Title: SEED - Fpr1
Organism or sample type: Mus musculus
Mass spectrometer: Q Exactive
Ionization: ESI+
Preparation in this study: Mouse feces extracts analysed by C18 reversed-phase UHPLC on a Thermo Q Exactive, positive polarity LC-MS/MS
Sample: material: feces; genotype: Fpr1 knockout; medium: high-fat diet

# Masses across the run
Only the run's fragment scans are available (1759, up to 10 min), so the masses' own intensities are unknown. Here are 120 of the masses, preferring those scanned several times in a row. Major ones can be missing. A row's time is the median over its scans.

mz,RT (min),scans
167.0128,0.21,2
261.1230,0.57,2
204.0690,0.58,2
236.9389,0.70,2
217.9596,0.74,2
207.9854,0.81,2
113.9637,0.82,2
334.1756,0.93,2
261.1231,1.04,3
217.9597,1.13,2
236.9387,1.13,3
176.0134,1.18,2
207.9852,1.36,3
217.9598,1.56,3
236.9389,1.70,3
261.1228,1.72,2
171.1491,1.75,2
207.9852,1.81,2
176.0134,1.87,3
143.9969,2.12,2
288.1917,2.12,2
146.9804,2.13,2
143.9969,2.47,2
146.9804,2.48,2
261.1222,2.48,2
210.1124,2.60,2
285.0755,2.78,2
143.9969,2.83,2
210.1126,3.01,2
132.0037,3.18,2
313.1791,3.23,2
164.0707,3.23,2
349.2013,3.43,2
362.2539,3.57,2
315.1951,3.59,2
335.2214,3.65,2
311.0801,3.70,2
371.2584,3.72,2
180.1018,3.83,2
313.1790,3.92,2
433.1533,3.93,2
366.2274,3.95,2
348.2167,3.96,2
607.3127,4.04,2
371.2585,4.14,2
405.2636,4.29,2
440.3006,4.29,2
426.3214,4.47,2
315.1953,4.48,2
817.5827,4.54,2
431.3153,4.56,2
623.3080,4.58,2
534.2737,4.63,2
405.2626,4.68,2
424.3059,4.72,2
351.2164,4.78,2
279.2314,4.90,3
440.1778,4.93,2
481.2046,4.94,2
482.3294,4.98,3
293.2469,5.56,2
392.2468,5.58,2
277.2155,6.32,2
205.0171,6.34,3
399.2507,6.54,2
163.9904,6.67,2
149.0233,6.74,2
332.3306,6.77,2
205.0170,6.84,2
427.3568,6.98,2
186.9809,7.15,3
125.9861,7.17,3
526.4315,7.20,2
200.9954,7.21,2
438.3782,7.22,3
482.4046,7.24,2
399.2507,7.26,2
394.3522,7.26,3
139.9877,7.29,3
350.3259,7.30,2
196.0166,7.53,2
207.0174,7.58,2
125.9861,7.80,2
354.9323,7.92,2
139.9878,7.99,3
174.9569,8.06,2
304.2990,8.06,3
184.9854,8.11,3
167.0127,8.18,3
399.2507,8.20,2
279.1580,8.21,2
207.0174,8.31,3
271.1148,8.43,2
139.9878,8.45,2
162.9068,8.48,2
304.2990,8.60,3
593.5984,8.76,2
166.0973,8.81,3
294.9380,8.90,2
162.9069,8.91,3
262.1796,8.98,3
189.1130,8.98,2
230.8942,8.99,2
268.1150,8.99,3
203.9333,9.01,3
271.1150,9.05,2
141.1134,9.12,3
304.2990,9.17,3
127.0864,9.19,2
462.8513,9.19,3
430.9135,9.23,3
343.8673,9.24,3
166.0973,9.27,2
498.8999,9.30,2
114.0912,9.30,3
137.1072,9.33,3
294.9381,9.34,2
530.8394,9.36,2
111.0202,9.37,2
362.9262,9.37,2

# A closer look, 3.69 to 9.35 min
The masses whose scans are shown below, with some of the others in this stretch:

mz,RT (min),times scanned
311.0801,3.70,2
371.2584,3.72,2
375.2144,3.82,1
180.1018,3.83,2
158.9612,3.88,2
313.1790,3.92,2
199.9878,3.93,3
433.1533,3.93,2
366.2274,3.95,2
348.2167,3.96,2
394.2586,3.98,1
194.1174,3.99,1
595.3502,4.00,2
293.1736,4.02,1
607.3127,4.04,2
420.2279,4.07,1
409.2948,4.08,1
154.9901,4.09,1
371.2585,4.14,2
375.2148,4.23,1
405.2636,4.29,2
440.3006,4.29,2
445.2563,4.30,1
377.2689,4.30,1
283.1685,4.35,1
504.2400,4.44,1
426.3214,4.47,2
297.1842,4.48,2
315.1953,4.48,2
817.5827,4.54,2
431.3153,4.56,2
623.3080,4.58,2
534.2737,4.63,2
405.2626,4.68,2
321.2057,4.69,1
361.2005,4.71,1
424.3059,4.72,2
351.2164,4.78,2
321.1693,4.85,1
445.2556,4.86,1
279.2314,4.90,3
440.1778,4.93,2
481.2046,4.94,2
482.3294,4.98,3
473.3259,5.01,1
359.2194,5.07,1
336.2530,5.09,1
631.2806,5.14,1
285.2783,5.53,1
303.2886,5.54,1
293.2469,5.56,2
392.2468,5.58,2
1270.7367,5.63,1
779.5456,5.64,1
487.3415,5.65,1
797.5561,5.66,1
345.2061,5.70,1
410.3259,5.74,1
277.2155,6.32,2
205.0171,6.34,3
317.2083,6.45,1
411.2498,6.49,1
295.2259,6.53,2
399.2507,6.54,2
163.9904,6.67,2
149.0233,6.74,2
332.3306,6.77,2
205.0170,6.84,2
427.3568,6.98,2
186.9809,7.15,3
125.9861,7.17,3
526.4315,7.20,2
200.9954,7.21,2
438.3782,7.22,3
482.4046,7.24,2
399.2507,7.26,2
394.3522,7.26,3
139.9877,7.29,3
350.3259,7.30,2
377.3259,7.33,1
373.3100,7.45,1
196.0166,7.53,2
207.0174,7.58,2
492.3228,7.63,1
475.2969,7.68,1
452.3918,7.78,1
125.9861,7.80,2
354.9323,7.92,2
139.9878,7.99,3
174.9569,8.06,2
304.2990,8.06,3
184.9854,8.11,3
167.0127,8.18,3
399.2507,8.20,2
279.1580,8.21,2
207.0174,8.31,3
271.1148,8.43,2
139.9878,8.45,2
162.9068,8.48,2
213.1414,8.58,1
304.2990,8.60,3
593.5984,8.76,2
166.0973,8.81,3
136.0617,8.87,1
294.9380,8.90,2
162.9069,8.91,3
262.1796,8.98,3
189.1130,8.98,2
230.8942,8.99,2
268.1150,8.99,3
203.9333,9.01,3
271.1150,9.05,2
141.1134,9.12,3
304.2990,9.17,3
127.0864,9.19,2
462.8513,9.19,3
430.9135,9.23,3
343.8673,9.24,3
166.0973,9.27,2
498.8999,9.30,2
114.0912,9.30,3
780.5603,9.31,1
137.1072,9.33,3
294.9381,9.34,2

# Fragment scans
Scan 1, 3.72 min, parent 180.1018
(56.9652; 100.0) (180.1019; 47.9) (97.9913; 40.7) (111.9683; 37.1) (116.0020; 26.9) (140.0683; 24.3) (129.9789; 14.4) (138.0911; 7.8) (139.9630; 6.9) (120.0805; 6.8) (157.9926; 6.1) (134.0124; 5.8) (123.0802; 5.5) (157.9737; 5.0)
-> Ion formula C10H14NO2+; adduct and structure open. A better scan would help confirm this. Some main peaks are unassigned, so the spectrum may be mixed.

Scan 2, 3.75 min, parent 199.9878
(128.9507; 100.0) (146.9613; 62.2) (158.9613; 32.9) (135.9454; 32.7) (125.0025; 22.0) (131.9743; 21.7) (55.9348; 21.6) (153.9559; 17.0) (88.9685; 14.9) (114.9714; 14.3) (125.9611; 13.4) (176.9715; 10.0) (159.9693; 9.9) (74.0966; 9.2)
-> Reads as inorganic or metal-containing ion.

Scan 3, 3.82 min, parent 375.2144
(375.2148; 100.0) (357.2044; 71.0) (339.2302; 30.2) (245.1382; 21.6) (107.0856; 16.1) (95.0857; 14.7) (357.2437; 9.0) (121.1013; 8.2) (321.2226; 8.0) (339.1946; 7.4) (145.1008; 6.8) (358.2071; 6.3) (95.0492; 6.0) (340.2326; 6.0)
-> Ion C20H32NaO5+, likely [M+Na]+ of C20H32O5; structure open.
Chance of each structure for C20H32O5 [M+Na]+: Prostaglandin H2, CCCCCC(O)C=CC1C2CC(OO2)C1CC=CCCCC(=O)O 36%; Grayanotoxin II, C=C1C2CCC3C(O)C2(CC(O)C2(O)C1CC(O)C2(C)C)CC3(C)O 6%; CC(C)C1CC2C3(C)CC4(O)OC(C5C(C)C(O)CC53O)C2(O)C14C 4%; something else 54%
Assigned peaks: 375.2148 C20H32NaO5+ (precursor); 357.2044 C20H30NaO4+ loss of H2O; 245.1382 C12H21O5+; 145.1008 C11H13+; 121.1013 C9H13+; 107.0856 C8H11+; 95.0857 C7H11+; 95.0492 C6H7O+

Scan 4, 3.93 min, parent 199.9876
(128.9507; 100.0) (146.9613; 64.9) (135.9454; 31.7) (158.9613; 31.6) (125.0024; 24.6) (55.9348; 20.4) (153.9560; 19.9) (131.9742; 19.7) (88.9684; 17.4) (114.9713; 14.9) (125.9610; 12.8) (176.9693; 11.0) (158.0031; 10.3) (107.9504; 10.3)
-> Reads as inorganic or metal-containing ion.

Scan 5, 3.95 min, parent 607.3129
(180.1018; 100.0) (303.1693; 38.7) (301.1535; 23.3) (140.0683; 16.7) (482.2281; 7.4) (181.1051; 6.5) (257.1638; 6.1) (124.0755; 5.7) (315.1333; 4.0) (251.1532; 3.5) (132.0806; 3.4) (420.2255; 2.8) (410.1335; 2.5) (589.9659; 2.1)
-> Ion C33H43N4O7+, likely [M+H]+ of C33H42N4O7; structure open.
Assigned peaks: 482.2281 C26H32N3O6+; 303.1693 C17H23N2O3+; 301.1535 C17H21N2O3+; 257.1638 C16H21N2O+; 180.1018 C10H14NO2+; 124.0755 C7H10NO+

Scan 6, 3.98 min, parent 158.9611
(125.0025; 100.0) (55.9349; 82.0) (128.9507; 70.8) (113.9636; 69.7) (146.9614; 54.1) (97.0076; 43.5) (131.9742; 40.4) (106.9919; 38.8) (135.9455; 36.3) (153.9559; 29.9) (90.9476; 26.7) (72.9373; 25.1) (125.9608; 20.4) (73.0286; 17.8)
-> Reads as inorganic or metal-containing ion.

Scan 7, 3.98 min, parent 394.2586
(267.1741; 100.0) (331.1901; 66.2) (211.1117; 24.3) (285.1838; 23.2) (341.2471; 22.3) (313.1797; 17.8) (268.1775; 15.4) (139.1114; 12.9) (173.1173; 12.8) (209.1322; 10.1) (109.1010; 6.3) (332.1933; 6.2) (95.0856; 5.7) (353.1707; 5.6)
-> Ion formula C22H36NO5+; adduct and structure open.
Assigned peaks: 331.1901 C20H27O4+; 313.1797 C20H25O3+; 285.1838 C19H25O2+; 267.1741 C19H23O+; 211.1117 C15H15O+; 209.1322 C16H17+; 173.1173 C9H17O3+; 139.1114 C9H15O+; 109.1010 C8H13+; 95.0856 C7H11+

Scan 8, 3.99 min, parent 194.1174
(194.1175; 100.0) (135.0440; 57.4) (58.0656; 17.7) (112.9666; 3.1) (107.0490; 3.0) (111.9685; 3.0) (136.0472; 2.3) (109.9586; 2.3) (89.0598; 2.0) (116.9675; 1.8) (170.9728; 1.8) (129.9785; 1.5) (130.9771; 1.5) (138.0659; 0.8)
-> Tentatively (4-carboxyphenyl)methyl-trimethylazanium, C[N+](C)(C)Cc1ccc(C(=O)O)cc1 (C11H16NO2, [M]+).
Chance of each structure for C11H16NO2 [M]+: (4-carboxyphenyl)methyl-trimethylazanium, C[N+](C)(C)Cc1ccc(C(=O)O)cc1 57%; (3-carboxyphenyl)methyl-trimethylazanium, C[N+](C)(C)Cc1cccc(C(=O)O)c1 6%; something else 37%
Assigned peaks: 194.1175 C11H16NO2+ (precursor); 135.0440 C8H7O2+ loss of C3H9N; 107.0490 C7H7O+ loss of C4H9NO; 58.0656 C3H8N+

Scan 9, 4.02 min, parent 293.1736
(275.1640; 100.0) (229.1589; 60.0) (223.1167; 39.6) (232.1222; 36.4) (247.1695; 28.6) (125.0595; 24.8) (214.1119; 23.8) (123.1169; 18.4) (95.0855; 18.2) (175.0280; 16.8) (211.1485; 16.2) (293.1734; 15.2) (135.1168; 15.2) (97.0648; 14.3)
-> Ion formula probably C17H25O4+.
Assigned peaks: 293.1734 C17H25O4+ (precursor); 275.1640 C17H23O3+ loss of H2O; 247.1695 C16H23O2+ loss of CH2O2; 229.1589 C16H21O+ loss of CH2O2 + H2O; 211.1485 C16H19+; 135.1168 C10H15+; 125.0595 C7H9O2+; 123.1169 C9H15+; 97.0648 C6H9O+; 95.0855 C7H11+

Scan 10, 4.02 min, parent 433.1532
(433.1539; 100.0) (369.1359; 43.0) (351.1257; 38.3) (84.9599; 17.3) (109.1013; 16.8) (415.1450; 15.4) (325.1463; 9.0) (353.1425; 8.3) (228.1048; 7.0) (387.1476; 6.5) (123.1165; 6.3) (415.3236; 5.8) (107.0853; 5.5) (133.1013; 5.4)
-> Losses from the precursor: CH2O2 to 387.1476. Low-mass fragments fit 133.1013 C10H13+, 123.1165 C9H15+, 109.1013 C8H13+, 107.0853 C8H11+. Formula candidates: C17H31ClN2NaO5S+, score 0.11.

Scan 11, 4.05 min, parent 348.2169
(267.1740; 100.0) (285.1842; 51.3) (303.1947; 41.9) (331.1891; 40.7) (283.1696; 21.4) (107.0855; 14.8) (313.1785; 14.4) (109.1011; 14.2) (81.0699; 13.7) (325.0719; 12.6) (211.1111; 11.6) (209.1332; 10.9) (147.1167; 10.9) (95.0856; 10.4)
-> Ion formula C20H30NO4+; adduct and structure open. A better scan would help confirm this.
Assigned peaks: 331.1891 C20H27O4+ loss of NH3; 303.1947 C19H27O3+ loss of CH3NO; 285.1842 C19H25O2+ loss of CH5NO2; 283.1696 C19H23O2+; 267.1740 C19H23O+; 147.1167 C11H15+; 109.1011 C8H13+; 107.0855 C8H11+; 95.0856 C7H11+; 81.0699 C6H9+

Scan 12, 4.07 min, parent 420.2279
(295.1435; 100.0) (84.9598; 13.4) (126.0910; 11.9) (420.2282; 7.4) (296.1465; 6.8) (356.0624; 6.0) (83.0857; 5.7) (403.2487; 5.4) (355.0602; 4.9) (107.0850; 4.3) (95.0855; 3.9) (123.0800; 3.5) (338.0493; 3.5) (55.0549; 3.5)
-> Ion formula probably C25H30N3O3+.
Assigned peaks: 420.2282 C25H30N3O3+ (precursor); 295.1435 C18H19N2O2+; 126.0910 C7H12NO+; 107.0850 C8H11+; 83.0857 C6H11+

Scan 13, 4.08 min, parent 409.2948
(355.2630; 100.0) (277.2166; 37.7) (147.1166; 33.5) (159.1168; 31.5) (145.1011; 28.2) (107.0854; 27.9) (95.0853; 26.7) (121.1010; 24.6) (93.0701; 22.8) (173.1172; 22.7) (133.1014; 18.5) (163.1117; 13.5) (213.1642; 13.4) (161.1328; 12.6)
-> Ion C24H41O5+, likely [M+H]+ of C24H40O5; structure open. Class: Steroids and steroid derivatives.
Assigned peaks: 355.2630 C24H35O2+ loss of 3 H2O; 277.2166 C18H29O2+; 213.1642 C16H21+; 173.1172 C9H17O3+; 163.1117 C11H15O+; 161.1328 C12H17+; 159.1168 C12H15+; 147.1166 C11H15+; 145.1011 C11H13+; 133.1014 C10H13+; 121.1010 C9H13+; 107.0854 C8H11+; 95.0853 C7H11+; 93.0701 C7H9+

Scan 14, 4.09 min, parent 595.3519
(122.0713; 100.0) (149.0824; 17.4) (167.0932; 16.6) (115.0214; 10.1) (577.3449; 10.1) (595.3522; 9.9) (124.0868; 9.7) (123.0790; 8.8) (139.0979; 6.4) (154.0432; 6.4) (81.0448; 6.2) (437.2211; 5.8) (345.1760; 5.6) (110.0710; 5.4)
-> Low-mass fragments fit 149.0824 C7H9N4+, 139.0979 C6H11N4+, 124.0868 C6H10N3+, 122.0713 C6H8N3+, 110.0710 C5H8N3+, 81.0448 C4H5N2+.

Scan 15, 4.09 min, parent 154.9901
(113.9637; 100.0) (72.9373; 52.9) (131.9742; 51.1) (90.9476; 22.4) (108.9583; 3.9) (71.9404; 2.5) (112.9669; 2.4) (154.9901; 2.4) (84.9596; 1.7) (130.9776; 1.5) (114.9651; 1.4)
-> Reads as inorganic or metal-containing ion.

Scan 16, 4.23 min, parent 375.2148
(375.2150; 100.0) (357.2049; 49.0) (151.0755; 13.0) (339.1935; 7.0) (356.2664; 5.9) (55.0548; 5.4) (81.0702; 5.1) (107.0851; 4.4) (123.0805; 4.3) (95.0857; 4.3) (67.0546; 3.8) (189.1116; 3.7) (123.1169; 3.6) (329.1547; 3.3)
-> Ion C20H32NaO5+, likely [M+Na]+ of C20H32O5; structure open. Class: Fatty Acyls.
Chance of each structure for C20H32O5 [M+Na]+: Prostaglandin E2, CCCCCC(O)C=CC1C(O)CC(=O)C1CC=CCCCC(=O)O 42%; PGI2, CCCCCC(O)C=CC1C(O)CC2OC(=CCCCC(=O)O)CC21 22%; Prostaglandin H2, CCCCCC(O)C=CC1C2CC(OO2)C1CC=CCCCC(=O)O 7%; Thromboxane A2, CCCCCC(O)C=CC1OC2CC(O2)C1CC=CCCCC(=O)O 6%; CCCCCC=CCC(O)C=CC1C(=O)CC(O)C1CCCC(=O)O 3%; something else 20%
Assigned peaks: 375.2150 C20H32NaO5+ (precursor); 357.2049 C20H30NaO4+ loss of H2O; 189.1116 C9H17O4+; 151.0755 C9H11O2+; 123.1169 C9H15+; 123.0805 C8H11O+; 107.0851 C8H11+; 95.0857 C7H11+; 81.0702 C6H9+; 67.0546 C5H7+; 55.0548 C4H7+

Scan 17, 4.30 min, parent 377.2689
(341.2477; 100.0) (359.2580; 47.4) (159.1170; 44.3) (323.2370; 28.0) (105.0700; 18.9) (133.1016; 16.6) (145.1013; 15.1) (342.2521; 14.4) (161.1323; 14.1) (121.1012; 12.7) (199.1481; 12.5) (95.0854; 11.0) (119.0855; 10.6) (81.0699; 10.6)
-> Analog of Carda-5,20(22)-dienolide, 3,14-dihydroxy-, (3beta,9xi)- (CC12CCC(O)CC1=CCC1C2CCC2(C)C(C3=CC(=O)OC3)CCC12O); mass difference +4.0313, +H4. Likely C23H36O4, observed as [M+H]+. Suggests four more hydrogens. The link is tentative.
Assigned peaks: 359.2580 C23H35O3+ loss of H2O; 341.2477 C23H33O2+ loss of 2 H2O; 323.2370 C23H31O+ loss of 3 H2O; 199.1481 C15H19+; 161.1323 C12H17+; 159.1170 C12H15+; 145.1013 C11H13+; 133.1016 C10H13+; 121.1012 C9H13+; 119.0855 C9H11+; 105.0700 C8H9+; 95.0854 C7H11+; 81.0699 C6H9+

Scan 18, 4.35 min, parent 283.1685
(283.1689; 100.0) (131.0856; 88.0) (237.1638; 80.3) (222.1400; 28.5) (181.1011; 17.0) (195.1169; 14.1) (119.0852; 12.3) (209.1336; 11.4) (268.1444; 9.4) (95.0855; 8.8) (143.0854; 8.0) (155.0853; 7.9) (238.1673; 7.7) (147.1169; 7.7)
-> Ion formula C19H23O2+; adduct and structure open.
Assigned peaks: 283.1689 C19H23O2+ (precursor); 237.1638 C18H21+ loss of CH2O2; 222.1400 C17H18+•; 195.1169 C15H15+ loss of C4H8O2; 181.1011 C14H13+; 155.0853 C12H11+; 147.1169 C11H15+; 143.0854 C11H11+; 131.0856 C10H11+; 119.0852 C9H11+; 95.0855 C7H11+

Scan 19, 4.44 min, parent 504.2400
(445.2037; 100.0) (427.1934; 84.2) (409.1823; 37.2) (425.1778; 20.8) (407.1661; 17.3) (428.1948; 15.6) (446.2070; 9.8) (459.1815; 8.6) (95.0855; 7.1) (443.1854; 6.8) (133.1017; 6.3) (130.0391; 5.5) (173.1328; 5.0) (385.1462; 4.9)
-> Low-mass fragments fit 173.1328 C13H17+, 133.1017 C10H13+, 95.0855 C7H11+. Formula candidates: C18H38N3O13+, score 0.29.

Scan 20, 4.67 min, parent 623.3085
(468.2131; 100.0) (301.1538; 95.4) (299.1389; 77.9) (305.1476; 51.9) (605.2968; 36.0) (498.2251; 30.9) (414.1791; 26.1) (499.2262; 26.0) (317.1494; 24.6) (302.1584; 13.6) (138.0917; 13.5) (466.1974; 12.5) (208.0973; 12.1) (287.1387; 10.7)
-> Ion C33H43N4O8+, likely [M+H]+ of C33H42N4O8; structure open. Class: Tetrapyrroles and derivatives.
Assigned peaks: 605.2968 C33H41N4O7+ loss of H2O; 468.2131 C25H30N3O6+; 466.1974 C25H28N3O6+; 414.1791 C22H26N2O6+•; 317.1494 C17H21N2O4+; 301.1538 C17H21N2O3+; 299.1389 C17H19N2O3+; 287.1387 C16H19N2O3+; 208.0973 C11H14NO3+; 138.0917 C8H12NO+

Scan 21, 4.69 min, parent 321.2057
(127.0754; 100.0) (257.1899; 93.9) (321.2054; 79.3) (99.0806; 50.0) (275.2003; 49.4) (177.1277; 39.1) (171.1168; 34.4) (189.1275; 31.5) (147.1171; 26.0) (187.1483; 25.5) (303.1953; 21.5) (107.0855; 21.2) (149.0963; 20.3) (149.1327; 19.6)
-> Ion C19H29O4+, likely [M+H]+ of C19H28O4; structure open.
Assigned peaks: 321.2054 C19H29O4+ (precursor); 303.1953 C19H27O3+ loss of H2O; 275.2003 C18H27O2+ loss of CH2O2; 257.1899 C18H25O+ loss of CH2O2 + H2O; 189.1275 C13H17O+; 187.1483 C14H19+; 177.1277 C12H17O+; 171.1168 C13H15+; 149.1327 C11H17+; 149.0963 C10H13O+; 147.1171 C11H15+; 127.0754 C7H11O2+; 107.0855 C8H11+; 99.0806 C6H11O+

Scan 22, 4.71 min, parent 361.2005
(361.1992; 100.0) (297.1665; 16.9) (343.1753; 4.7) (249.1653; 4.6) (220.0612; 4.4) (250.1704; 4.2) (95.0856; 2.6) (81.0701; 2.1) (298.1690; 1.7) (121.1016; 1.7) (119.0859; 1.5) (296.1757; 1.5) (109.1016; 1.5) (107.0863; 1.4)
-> Low-mass fragments fit 121.1016 C9H13+, 119.0859 C9H11+, 109.1016 C8H13+, 107.0863 C8H11+, 95.0856 C7H11+, 81.0701 C6H9+.

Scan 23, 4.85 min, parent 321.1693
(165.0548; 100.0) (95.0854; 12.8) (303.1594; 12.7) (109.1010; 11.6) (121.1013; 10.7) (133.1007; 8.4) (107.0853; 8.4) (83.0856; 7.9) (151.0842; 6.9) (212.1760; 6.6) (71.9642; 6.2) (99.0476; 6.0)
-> Ion formula probably C18H25O5+.
Assigned peaks: 303.1594 C18H23O4+ loss of H2O; 165.0548 C9H9O3+; 133.1007 C10H13+; 121.1013 C9H13+; 109.1010 C8H13+; 107.0853 C8H11+; 95.0854 C7H11+; 83.0856 C6H11+

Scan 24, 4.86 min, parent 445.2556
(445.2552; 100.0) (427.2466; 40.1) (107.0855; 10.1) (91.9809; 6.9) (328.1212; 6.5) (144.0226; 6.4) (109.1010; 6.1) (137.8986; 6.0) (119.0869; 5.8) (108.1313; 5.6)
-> Ion formula C24H38NaO6+; adduct and structure open.
Assigned peaks: 445.2552 C24H38NaO6+ (precursor); 427.2466 C24H36NaO5+ loss of H2O; 109.1010 C8H13+; 107.0855 C8H11+

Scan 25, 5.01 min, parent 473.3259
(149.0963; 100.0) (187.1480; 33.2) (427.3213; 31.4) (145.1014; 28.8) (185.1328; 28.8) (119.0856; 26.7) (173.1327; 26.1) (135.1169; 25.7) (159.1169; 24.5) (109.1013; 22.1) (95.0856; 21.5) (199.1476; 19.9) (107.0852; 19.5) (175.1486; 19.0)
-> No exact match. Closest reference: Asiatic Acid, CC1CCC2(C(=O)O)CCC3(C)C(=CCC4C5(C)CC(O)C(O)C(C)(CO)C5CCC43C)C2C1C ([M+H-H2O]+ 471.3469), shifted by +1.9793 (+O -CH2). Ion formula C29H45O5+. Treat the relationship as a lead only.
Assigned peaks: 427.3213 C28H43O3+ loss of CH2O2; 199.1476 C15H19+; 187.1480 C14H19+; 175.1486 C13H19+; 173.1327 C13H17+; 159.1169 C12H15+; 149.0963 C10H13O+; 145.1014 C11H13+; 135.1169 C10H15+; 119.0856 C9H11+; 109.1013 C8H13+; 107.0852 C8H11+; 95.0856 C7H11+

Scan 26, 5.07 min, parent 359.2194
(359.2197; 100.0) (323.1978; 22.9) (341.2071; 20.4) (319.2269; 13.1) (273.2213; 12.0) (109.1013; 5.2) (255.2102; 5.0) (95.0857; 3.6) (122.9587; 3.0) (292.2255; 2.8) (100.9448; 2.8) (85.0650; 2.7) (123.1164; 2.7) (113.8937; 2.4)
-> Ion C20H32NaO4+, likely [M+Na]+ of C20H32O4; structure open.
Chance of each structure for C20H32O4 [M+Na]+: Prostaglandin F2-alpha 1,15-lactone, CCCCCC1C=CC2C(O)CC(O)C2CC=CCCCC(=O)O1 14%; CC(C)=CCCC(=CCCC(C)=CCCC(=CCO)CO)C(=O)O 7%; CC(C=O)=CCCC(C)=CCCC(=CCCC(=CCO)CO)CO 5%; Prostaglandin C1, CCCCCC(O)C=CC1=CCC(=O)C1CCCCCCC(=O)O 3%; something else 71%
Assigned peaks: 359.2197 C20H32NaO4+ (precursor); 319.2269 C20H31O3+ loss of HNaO; 273.2213 C19H29O+ loss of CH3NaO3; 255.2102 C19H27+; 123.1164 C9H15+; 109.1013 C8H13+; 95.0857 C7H11+; 85.0650 C5H9O+

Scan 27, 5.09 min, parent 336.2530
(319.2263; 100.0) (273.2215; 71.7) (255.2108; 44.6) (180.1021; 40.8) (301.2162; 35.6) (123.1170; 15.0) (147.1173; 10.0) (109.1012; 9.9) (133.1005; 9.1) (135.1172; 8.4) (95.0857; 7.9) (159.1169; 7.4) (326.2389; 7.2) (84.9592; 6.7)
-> Ion formula C20H34NO3+; adduct and structure open.
Assigned peaks: 319.2263 C20H31O3+ loss of NH3; 301.2162 C20H29O2+ loss of H2O + NH3; 273.2215 C19H29O+ loss of CH5NO2; 255.2108 C19H27+; 180.1021 C10H14NO2+; 159.1169 C12H15+; 147.1173 C11H15+; 135.1172 C10H15+; 133.1005 C10H13+; 123.1170 C9H15+; 109.1012 C8H13+; 95.0857 C7H11+

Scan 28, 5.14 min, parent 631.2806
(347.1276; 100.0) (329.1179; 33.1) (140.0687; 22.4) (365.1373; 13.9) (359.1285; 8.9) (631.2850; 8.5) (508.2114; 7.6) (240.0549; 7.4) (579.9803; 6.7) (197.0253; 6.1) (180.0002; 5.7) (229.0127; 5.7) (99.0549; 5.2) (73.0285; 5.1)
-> Low-mass fragments fit 99.0549 C4H7N2O+, 73.0285 C3H5O2+.

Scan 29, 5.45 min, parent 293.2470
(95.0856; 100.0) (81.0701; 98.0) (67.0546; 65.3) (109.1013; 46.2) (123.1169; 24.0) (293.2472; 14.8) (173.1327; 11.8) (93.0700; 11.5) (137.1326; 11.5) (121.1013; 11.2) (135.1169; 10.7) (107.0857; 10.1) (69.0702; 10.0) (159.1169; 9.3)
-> Ion formula C19H33O2+; adduct and structure open. Class: Fatty Acyls.
Assigned peaks: 293.2472 C19H33O2+ (precursor); 159.1169 C12H15+; 137.1326 C10H17+; 135.1169 C10H15+; 123.1169 C9H15+; 121.1013 C9H13+; 109.1013 C8H13+; 107.0857 C8H11+; 95.0856 C7H11+; 93.0700 C7H9+; 81.0701 C6H9+; 69.0702 C5H9+; 67.0546 C5H7+

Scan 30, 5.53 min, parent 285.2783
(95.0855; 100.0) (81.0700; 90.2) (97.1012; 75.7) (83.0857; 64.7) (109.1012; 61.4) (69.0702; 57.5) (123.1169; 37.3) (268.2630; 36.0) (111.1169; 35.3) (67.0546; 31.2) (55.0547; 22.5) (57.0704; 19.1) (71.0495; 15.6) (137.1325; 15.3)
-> Ion formula C18H37O2+; adduct and structure open. Class: Fatty Acyls.
Assigned peaks: 137.1325 C10H17+; 123.1169 C9H15+; 111.1169 C8H15+; 109.1012 C8H13+; 97.1012 C7H13+; 95.0855 C7H11+; 83.0857 C6H11+; 81.0700 C6H9+; 71.0495 C4H7O+; 69.0702 C5H9+; 67.0546 C5H7+; 57.0704 C4H9+; 55.0547 C4H7+

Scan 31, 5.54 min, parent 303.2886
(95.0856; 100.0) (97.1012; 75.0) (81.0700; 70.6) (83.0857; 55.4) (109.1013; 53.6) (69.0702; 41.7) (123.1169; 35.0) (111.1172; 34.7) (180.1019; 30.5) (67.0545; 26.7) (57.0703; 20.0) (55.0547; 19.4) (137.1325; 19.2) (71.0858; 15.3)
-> Level 3: related to the [M+H-H2O]+ ion of 9,10-Dihydroxystearic acid, CCCCCCCCC(O)C(O)CCCCCCCC(=O)O, with +H4 (+4.0313 Da). Ion formula C18H39O3+. Reads as four more hydrogens. The link is tentative.
Assigned peaks: 137.1325 C10H17+; 123.1169 C9H15+; 111.1172 C8H15+; 109.1013 C8H13+; 97.1012 C7H13+; 95.0856 C7H11+; 83.0857 C6H11+; 81.0700 C6H9+; 71.0858 C5H11+; 69.0702 C5H9+; 67.0545 C5H7+; 57.0703 C4H9+; 55.0547 C4H7+

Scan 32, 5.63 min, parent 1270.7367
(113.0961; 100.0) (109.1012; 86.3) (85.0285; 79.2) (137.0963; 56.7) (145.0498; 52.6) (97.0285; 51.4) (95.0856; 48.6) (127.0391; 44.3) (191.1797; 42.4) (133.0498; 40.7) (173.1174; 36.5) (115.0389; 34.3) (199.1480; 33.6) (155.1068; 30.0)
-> Ion formula probably C58H112NO28+.
Assigned peaks: 199.1480 C15H19+; 191.1797 C14H23+; 173.1174 C9H17O3+; 155.1068 C9H15O2+; 145.0498 C6H9O4+; 137.0963 C9H13O+; 133.0498 C5H9O4+; 127.0391 C6H7O3+; 115.0389 C5H7O3+; 113.0961 C7H13O+; 109.1012 C8H13+; 97.0285 C5H5O2+; 95.0856 C7H11+; 85.0285 C4H5O2+

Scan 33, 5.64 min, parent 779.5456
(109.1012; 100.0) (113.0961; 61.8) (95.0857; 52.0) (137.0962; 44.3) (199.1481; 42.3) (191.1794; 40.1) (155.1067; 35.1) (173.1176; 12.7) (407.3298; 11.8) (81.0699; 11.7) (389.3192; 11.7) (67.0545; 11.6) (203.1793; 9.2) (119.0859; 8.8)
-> Low-mass fragments fit 173.1176 C9H17O3+, 155.1067 C9H15O2+, 137.0962 C9H13O+, 119.0859 C9H11+, 113.0961 C7H13O+, 109.1012 C8H13+, 95.0857 C7H11+, 81.0699 C6H9+, 67.0545 C5H7+.

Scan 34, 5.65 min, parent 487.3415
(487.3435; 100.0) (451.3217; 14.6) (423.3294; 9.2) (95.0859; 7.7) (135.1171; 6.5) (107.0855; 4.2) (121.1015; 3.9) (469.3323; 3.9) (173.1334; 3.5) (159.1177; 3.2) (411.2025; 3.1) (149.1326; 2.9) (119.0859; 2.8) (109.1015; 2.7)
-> Ion C30H47O5+, likely [M+H]+ of C30H46O5; structure open. Class: Prenol lipids.
Chance of each structure for C30H46O5 [M+H]+: CC1(C(=O)O)CCC2(C)CCC3(C)C(=CC(=O)C4C5(C)CC(O)C(O)C(C)(C)C5CCC43C)C2C1 6%; CC1(C(=O)O)CCC2(C)CCC3(C)C(=CC(=O)C4C5(C)CCC(O)(O)C(C)(C)C5CCC43C)C2C1 5%; Glabric acid, CC12CCC3(C)C(=CC(=O)C4C5(C)CCC(O)C(C)(C)C5CCC43C)C1CC(C)(C(=O)O)C(O)C2 4%; 18alpha-Hydroxyglycyrrhetic acid, CC1(C(=O)O)CCC2(C)CCC3(C)C(=CC(=O)C4C5(C)CCC(O)C(C)(C)C5CCC43C)C2(O)C1 3%; CC1(C(=O)O)CCC2(C)CCC3(C)C4CCC5C(=CC(=O)C(O)C5(C)CO)C4(C)CCC3(C)C2C1 3%; something else 79%
Assigned peaks: 487.3435 C30H47O5+ (precursor); 469.3323 C30H45O4+ loss of H2O; 451.3217 C30H43O3+ loss of 2 H2O; 173.1334 C13H17+; 159.1177 C12H15+; 149.1326 C11H17+; 135.1171 C10H15+; 121.1015 C9H13+; 119.0859 C9H11+; 109.1015 C8H13+; 107.0855 C8H11+; 95.0859 C7H11+

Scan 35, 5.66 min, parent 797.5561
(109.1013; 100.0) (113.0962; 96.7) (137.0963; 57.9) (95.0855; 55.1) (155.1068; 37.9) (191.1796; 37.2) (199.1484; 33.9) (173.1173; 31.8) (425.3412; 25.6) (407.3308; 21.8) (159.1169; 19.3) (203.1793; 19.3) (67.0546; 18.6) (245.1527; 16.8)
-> Low-mass fragments fit 173.1173 C9H17O3+, 159.1169 C12H15+, 155.1068 C9H15O2+, 137.0963 C9H13O+, 113.0962 C7H13O+, 109.1013 C8H13+, 95.0855 C7H11+, 67.0546 C5H7+.

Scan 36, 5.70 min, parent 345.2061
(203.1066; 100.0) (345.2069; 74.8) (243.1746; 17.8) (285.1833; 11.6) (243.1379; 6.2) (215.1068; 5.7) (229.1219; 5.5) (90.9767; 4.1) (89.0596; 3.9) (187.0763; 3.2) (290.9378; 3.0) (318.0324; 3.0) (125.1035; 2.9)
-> Ion C21H29O4+, likely [M+H]+ of C21H28O4; structure open. Class: Prenol lipids.
Chance of each structure for C21H28O4 [M+H]+: COC(=O)C1(C)CCCC2(C)c3cc(O)c(C(C)C)cc3C(=O)CC12 13%; COC(=O)C1(C)CCCC2(C)c3cc(OC)c(C(C)=O)cc3CCC12 10%; COC(=O)C1(C)CCCC2(C)c3ccc(C(C)C)cc3OC(=O)CC12 5%; something else 72%
Assigned peaks: 345.2069 C21H29O4+ (precursor); 243.1746 C17H23O+; 243.1379 C16H19O2+; 229.1219 C15H17O2+; 215.1068 C14H15O2+; 203.1066 C13H15O2+

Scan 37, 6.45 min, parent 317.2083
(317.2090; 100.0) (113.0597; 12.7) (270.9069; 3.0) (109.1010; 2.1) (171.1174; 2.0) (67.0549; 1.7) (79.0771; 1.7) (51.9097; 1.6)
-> Ion formula C18H30NaO3+; adduct and structure open. Another ion of the same compound would help confirm this.
Assigned peaks: 317.2090 C18H30NaO3+ (precursor); 171.1174 C13H15+; 113.0597 C6H9O2+; 109.1010 C8H13+; 67.0549 C5H7+

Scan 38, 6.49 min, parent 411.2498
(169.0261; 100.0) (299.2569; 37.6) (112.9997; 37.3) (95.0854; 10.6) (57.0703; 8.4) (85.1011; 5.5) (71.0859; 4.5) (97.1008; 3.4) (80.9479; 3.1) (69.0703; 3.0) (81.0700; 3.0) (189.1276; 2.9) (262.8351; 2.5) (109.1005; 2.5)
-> Ion C19H40O7P+, likely [M+H]+ of C19H39O7P; structure open. Class: Glycerophospholipids.
Assigned peaks: 299.2569 C18H35O3+; 169.0261 C4H10O5P+; 112.9997 CH6O4P+; 95.0854 C7H11+; 85.1011 C6H13+; 71.0859 C5H11+; 57.0703 C4H9+

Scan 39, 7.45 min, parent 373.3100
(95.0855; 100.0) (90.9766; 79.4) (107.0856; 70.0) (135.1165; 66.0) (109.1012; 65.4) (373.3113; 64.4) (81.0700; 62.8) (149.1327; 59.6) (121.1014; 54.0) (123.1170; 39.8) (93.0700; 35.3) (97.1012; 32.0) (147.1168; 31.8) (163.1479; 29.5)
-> Ion formula C25H41O2+; adduct and structure open.
Assigned peaks: 373.3113 C25H41O2+ (precursor); 163.1479 C12H19+; 149.1327 C11H17+; 147.1168 C11H15+; 135.1165 C10H15+; 123.1170 C9H15+; 121.1014 C9H13+; 109.1012 C8H13+; 107.0856 C8H11+; 97.1012 C7H13+; 95.0855 C7H11+; 93.0700 C7H9+; 81.0700 C6H9+

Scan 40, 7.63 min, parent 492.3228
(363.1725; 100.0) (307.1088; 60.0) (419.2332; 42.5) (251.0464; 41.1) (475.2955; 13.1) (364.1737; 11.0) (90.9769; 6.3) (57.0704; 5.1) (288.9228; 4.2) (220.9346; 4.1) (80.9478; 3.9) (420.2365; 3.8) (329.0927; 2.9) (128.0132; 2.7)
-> Tentatively bis(2,4-ditert-butylphenyl) hydrogen phosphate, CC(C)(C)c1ccc(OP(=O)(O)Oc2ccc(C(C)(C)C)cc2C(C)(C)C)c(C(C)(C)C)c1 (C28H43O4P, [M+NH4]+). Class: Organic phosphoric acids and derivatives.
Chance of each structure for C28H43O4P [M+NH4]+: bis(2,4-ditert-butylphenyl) hydrogen phosphate, CC(C)(C)c1ccc(OP(=O)(O)Oc2ccc(C(C)(C)C)cc2C(C)(C)C)c(C(C)(C)C)c1 64%; bis(2,6-ditert-butylphenyl) hydrogen phosphate, CC(C)(C)c1cccc(C(C)(C)C)c1OP(=O)(O)Oc1c(C(C)(C)C)cccc1C(C)(C)C 4%; bis(3,5-ditert-butylphenyl) hydrogen phosphate, CC(C)(C)c1cc(OP(=O)(O)Oc2cc(C(C)(C)C)cc(C(C)(C)C)c2)cc(C(C)(C)C)c1 3%; something else 29%
Assigned peaks: 475.2955 C28H44O4P+ loss of NH3; 419.2332 C24H36O4P+ loss of C4H11N; 363.1725 C20H28O4P+; 307.1088 C16H20O4P+; 251.0464 C12H12O4P+; 57.0704 C4H9+

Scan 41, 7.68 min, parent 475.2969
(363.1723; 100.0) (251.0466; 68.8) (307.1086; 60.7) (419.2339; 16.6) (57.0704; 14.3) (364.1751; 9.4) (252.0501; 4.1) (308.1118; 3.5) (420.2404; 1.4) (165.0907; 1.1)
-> Appears at about the same time as scan 40, and together they fit one molecule, C28H43O4P, as [M+NH4]+ there and [M+H]+ here. So this ion is probably C28H44O4P+.
Assigned peaks: 419.2339 C24H36O4P+ loss of C4H8; 363.1723 C20H28O4P+; 307.1086 C16H20O4P+; 251.0466 C12H12O4P+; 57.0704 C4H9+

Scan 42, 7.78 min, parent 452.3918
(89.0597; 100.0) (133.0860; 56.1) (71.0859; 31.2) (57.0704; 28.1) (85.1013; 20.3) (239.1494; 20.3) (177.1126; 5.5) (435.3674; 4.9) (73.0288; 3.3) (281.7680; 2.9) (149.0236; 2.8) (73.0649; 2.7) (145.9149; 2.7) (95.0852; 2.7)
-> Tentatively CCCCCCCCCCCCCCOCCOCCOCCOCCOCCO or a related isomer (C24H50O6, [M+NH4]+). Class: Organooxygen compounds.
Assigned peaks: 435.3674 C24H51O6+ loss of NH3; 239.1494 C10H23O6+; 85.1013 C6H13+; 71.0859 C5H11+; 57.0704 C4H9+

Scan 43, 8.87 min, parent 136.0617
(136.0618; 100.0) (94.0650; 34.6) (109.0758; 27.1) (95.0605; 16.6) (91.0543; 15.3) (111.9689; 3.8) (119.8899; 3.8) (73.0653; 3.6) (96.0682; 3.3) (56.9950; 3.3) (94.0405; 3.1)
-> Ion formula probably C5H6N5+. This spectrum alone may not be enough to confirm it.

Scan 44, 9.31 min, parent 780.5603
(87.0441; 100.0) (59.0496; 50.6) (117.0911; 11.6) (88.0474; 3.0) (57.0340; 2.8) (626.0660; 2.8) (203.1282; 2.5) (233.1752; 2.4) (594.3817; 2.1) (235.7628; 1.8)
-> Low-mass fragments fit 117.0911 C6H13O2+, 87.0441 C4H7O2+, 59.0496 C3H7O+.

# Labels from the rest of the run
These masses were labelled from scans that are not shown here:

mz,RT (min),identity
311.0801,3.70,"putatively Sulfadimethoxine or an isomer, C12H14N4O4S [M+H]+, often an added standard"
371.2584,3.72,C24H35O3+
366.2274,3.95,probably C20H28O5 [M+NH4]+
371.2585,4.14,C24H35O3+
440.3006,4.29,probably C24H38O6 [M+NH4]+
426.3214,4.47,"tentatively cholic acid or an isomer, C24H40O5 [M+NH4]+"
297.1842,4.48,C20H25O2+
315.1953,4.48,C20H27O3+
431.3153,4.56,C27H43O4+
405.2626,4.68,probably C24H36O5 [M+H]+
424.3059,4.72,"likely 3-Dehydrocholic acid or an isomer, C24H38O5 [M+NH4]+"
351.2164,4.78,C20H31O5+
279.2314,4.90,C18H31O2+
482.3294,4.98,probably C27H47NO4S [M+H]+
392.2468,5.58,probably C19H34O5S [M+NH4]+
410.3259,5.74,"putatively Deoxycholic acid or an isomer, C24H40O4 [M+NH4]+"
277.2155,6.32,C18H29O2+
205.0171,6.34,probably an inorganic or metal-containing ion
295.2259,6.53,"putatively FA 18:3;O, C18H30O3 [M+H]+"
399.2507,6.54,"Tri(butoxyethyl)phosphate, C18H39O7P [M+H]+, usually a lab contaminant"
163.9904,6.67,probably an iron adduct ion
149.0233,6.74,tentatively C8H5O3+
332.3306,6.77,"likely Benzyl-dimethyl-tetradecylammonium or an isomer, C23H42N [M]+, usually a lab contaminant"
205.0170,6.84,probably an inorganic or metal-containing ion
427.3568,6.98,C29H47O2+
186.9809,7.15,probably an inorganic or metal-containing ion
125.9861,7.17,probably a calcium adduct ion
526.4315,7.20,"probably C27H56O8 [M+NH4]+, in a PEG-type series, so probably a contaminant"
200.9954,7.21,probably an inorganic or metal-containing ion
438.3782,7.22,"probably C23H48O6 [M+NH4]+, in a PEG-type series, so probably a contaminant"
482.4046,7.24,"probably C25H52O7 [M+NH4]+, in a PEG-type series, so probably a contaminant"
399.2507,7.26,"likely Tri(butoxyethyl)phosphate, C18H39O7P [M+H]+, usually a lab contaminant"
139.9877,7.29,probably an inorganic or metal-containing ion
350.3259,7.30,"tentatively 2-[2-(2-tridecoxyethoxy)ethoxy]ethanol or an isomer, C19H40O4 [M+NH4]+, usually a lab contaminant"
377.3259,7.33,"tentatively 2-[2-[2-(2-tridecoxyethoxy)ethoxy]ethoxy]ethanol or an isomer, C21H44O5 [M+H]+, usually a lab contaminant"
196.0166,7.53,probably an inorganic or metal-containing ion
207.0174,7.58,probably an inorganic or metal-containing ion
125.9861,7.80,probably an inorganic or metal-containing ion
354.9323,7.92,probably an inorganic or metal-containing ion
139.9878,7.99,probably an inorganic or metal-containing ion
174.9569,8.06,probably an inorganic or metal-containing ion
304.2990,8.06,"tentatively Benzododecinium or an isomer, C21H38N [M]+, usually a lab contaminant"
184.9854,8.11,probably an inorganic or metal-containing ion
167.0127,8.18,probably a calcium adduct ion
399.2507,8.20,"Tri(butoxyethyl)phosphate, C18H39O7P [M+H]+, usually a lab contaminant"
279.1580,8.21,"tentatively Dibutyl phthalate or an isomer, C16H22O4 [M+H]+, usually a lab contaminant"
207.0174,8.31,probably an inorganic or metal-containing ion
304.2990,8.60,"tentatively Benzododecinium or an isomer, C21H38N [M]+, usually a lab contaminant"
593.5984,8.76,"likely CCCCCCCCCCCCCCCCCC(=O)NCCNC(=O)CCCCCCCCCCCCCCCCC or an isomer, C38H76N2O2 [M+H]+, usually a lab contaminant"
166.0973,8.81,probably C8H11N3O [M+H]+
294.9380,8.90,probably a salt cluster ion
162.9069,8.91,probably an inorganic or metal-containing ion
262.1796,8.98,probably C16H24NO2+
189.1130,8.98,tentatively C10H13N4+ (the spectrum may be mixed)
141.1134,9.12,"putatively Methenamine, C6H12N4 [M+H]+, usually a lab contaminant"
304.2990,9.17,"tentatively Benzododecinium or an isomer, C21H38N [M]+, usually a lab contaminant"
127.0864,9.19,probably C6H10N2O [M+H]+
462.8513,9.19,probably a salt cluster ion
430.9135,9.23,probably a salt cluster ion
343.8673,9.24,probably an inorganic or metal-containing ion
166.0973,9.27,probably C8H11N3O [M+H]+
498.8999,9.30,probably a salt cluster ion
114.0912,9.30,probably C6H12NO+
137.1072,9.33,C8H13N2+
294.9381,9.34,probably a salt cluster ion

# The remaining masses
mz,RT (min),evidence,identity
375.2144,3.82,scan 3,probably C20H32O5 [M+Na]+
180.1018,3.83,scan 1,probably C10H14NO2+ (the spectrum may be mixed)
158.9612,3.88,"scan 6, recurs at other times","probably an inorganic or metal-containing ion (perhaps background, or a peak's tail)"
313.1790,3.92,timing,probably [M+H-2H2O]+ of the molecule that gives 366.2274 (C20H28O5)
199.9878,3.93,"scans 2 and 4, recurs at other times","probably an inorganic or metal-containing ion (perhaps background, or a peak's tail)"
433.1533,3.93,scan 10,unassigned
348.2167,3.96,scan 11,probably C20H30NO4+
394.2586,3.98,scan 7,C22H36NO5+
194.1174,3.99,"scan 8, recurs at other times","tentatively (4-carboxyphenyl)methyl-trimethylazanium, C11H16NO2 [M]+, usually a lab contaminant (perhaps background, or a peak's tail)"
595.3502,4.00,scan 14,unassigned
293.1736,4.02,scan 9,tentatively C17H25O4+
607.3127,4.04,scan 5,probably C33H42N4O7 [M+H]+
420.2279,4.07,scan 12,tentatively C25H30N3O3+
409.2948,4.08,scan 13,probably C24H40O5 [M+H]+
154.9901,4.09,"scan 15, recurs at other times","probably an inorganic or metal-containing ion (perhaps background, or a peak's tail)"
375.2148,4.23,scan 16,probably C20H32O5 [M+Na]+
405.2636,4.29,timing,probably [M+H-H2O]+ of the molecule that gives 440.3006 (C24H38O6)
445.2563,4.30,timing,probably [M+Na]+ of the molecule that gives 440.3006 (C24H38O6)
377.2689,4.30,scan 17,probably C23H36O4 [M+H]+
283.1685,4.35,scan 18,C19H23O2+
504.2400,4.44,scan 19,unassigned
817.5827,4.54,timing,probably [2M+H]+ of the molecule that gives 426.3214 (tentatively cholic acid or an isomer)
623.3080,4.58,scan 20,probably C33H42N4O8 [M+H]+
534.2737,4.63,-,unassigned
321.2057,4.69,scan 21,probably C19H28O4 [M+H]+
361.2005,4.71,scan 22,unassigned
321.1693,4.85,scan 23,tentatively C18H25O5+
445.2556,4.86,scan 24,C24H38NaO6+
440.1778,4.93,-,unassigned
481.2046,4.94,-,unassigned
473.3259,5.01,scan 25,C29H45O5+
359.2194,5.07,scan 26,probably C20H32O4 [M+Na]+
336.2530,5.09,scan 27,C20H34NO3+
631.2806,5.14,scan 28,unassigned
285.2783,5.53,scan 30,C18H37O2+
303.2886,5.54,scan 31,C18H39O3+
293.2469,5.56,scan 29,C19H33O2+
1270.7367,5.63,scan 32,tentatively C58H112NO28+
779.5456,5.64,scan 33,unassigned
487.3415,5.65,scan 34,probably C30H46O5 [M+H]+
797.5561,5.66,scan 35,unassigned
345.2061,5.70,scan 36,probably C21H28O4 [M+H]+
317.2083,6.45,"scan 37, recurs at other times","probably C18H30NaO3+ (perhaps background, or a peak's tail)"
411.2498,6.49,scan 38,probably C19H39O7P [M+H]+
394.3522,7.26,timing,"probably [M+NH4]+ of the molecule that gives 377.3259 (C21H44O5), usually a lab contaminant"
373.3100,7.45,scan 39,C25H41O2+
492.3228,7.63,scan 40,"tentatively bis(2,4-ditert-butylphenyl) hydrogen phosphate, C28H43O4P [M+NH4]+, usually a lab contaminant"
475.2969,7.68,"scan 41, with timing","probably [M+H]+ of the molecule that gives 492.3228 (C28H43O4P), usually a lab contaminant"
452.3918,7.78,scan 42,"tentatively CCCCCCCCCCCCCCOCCOCCOCCOCCOCCO or an isomer, C24H50O6 [M+NH4]+, usually a lab contaminant"
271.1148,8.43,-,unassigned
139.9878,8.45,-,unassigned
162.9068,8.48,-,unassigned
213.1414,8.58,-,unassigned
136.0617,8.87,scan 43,tentatively C5H6N5+
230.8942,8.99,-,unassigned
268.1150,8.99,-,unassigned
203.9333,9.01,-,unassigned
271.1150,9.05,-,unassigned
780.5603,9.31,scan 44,unassigned

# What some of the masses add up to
- At 3.95 min, 2 masses probably come from one molecule, C20H28O5: 366.2274 [M+NH4]+ and 313.1790 [M+H-2H2O]+.
- At 4.29 min, 3 masses probably come from one molecule, C24H38O6: 440.3006 [M+NH4]+, 445.2563 [M+Na]+ and 405.2636 [M+H-H2O]+.
- At 4.47 min, 2 masses probably come from one molecule, tentatively cholic acid or an isomer (C24H40O5): 426.3214 [M+NH4]+ and 817.5827 [2M+H]+.
- At 7.33 min, 2 masses probably come from one molecule, tentatively 2-[2-[2-(2-tridecoxyethoxy)ethoxy]ethoxy]ethanol or an isomer (C21H44O5), usually a lab contaminant: 377.3259 [M+H]+ and 394.3522 [M+NH4]+.
- At 7.63 min, 2 masses probably come from one molecule, tentatively bis(2,4-ditert-butylphenyl) hydrogen phosphate (C28H43O4P), usually a lab contaminant: 492.3228 [M+NH4]+ and 475.2969 [M+H]+.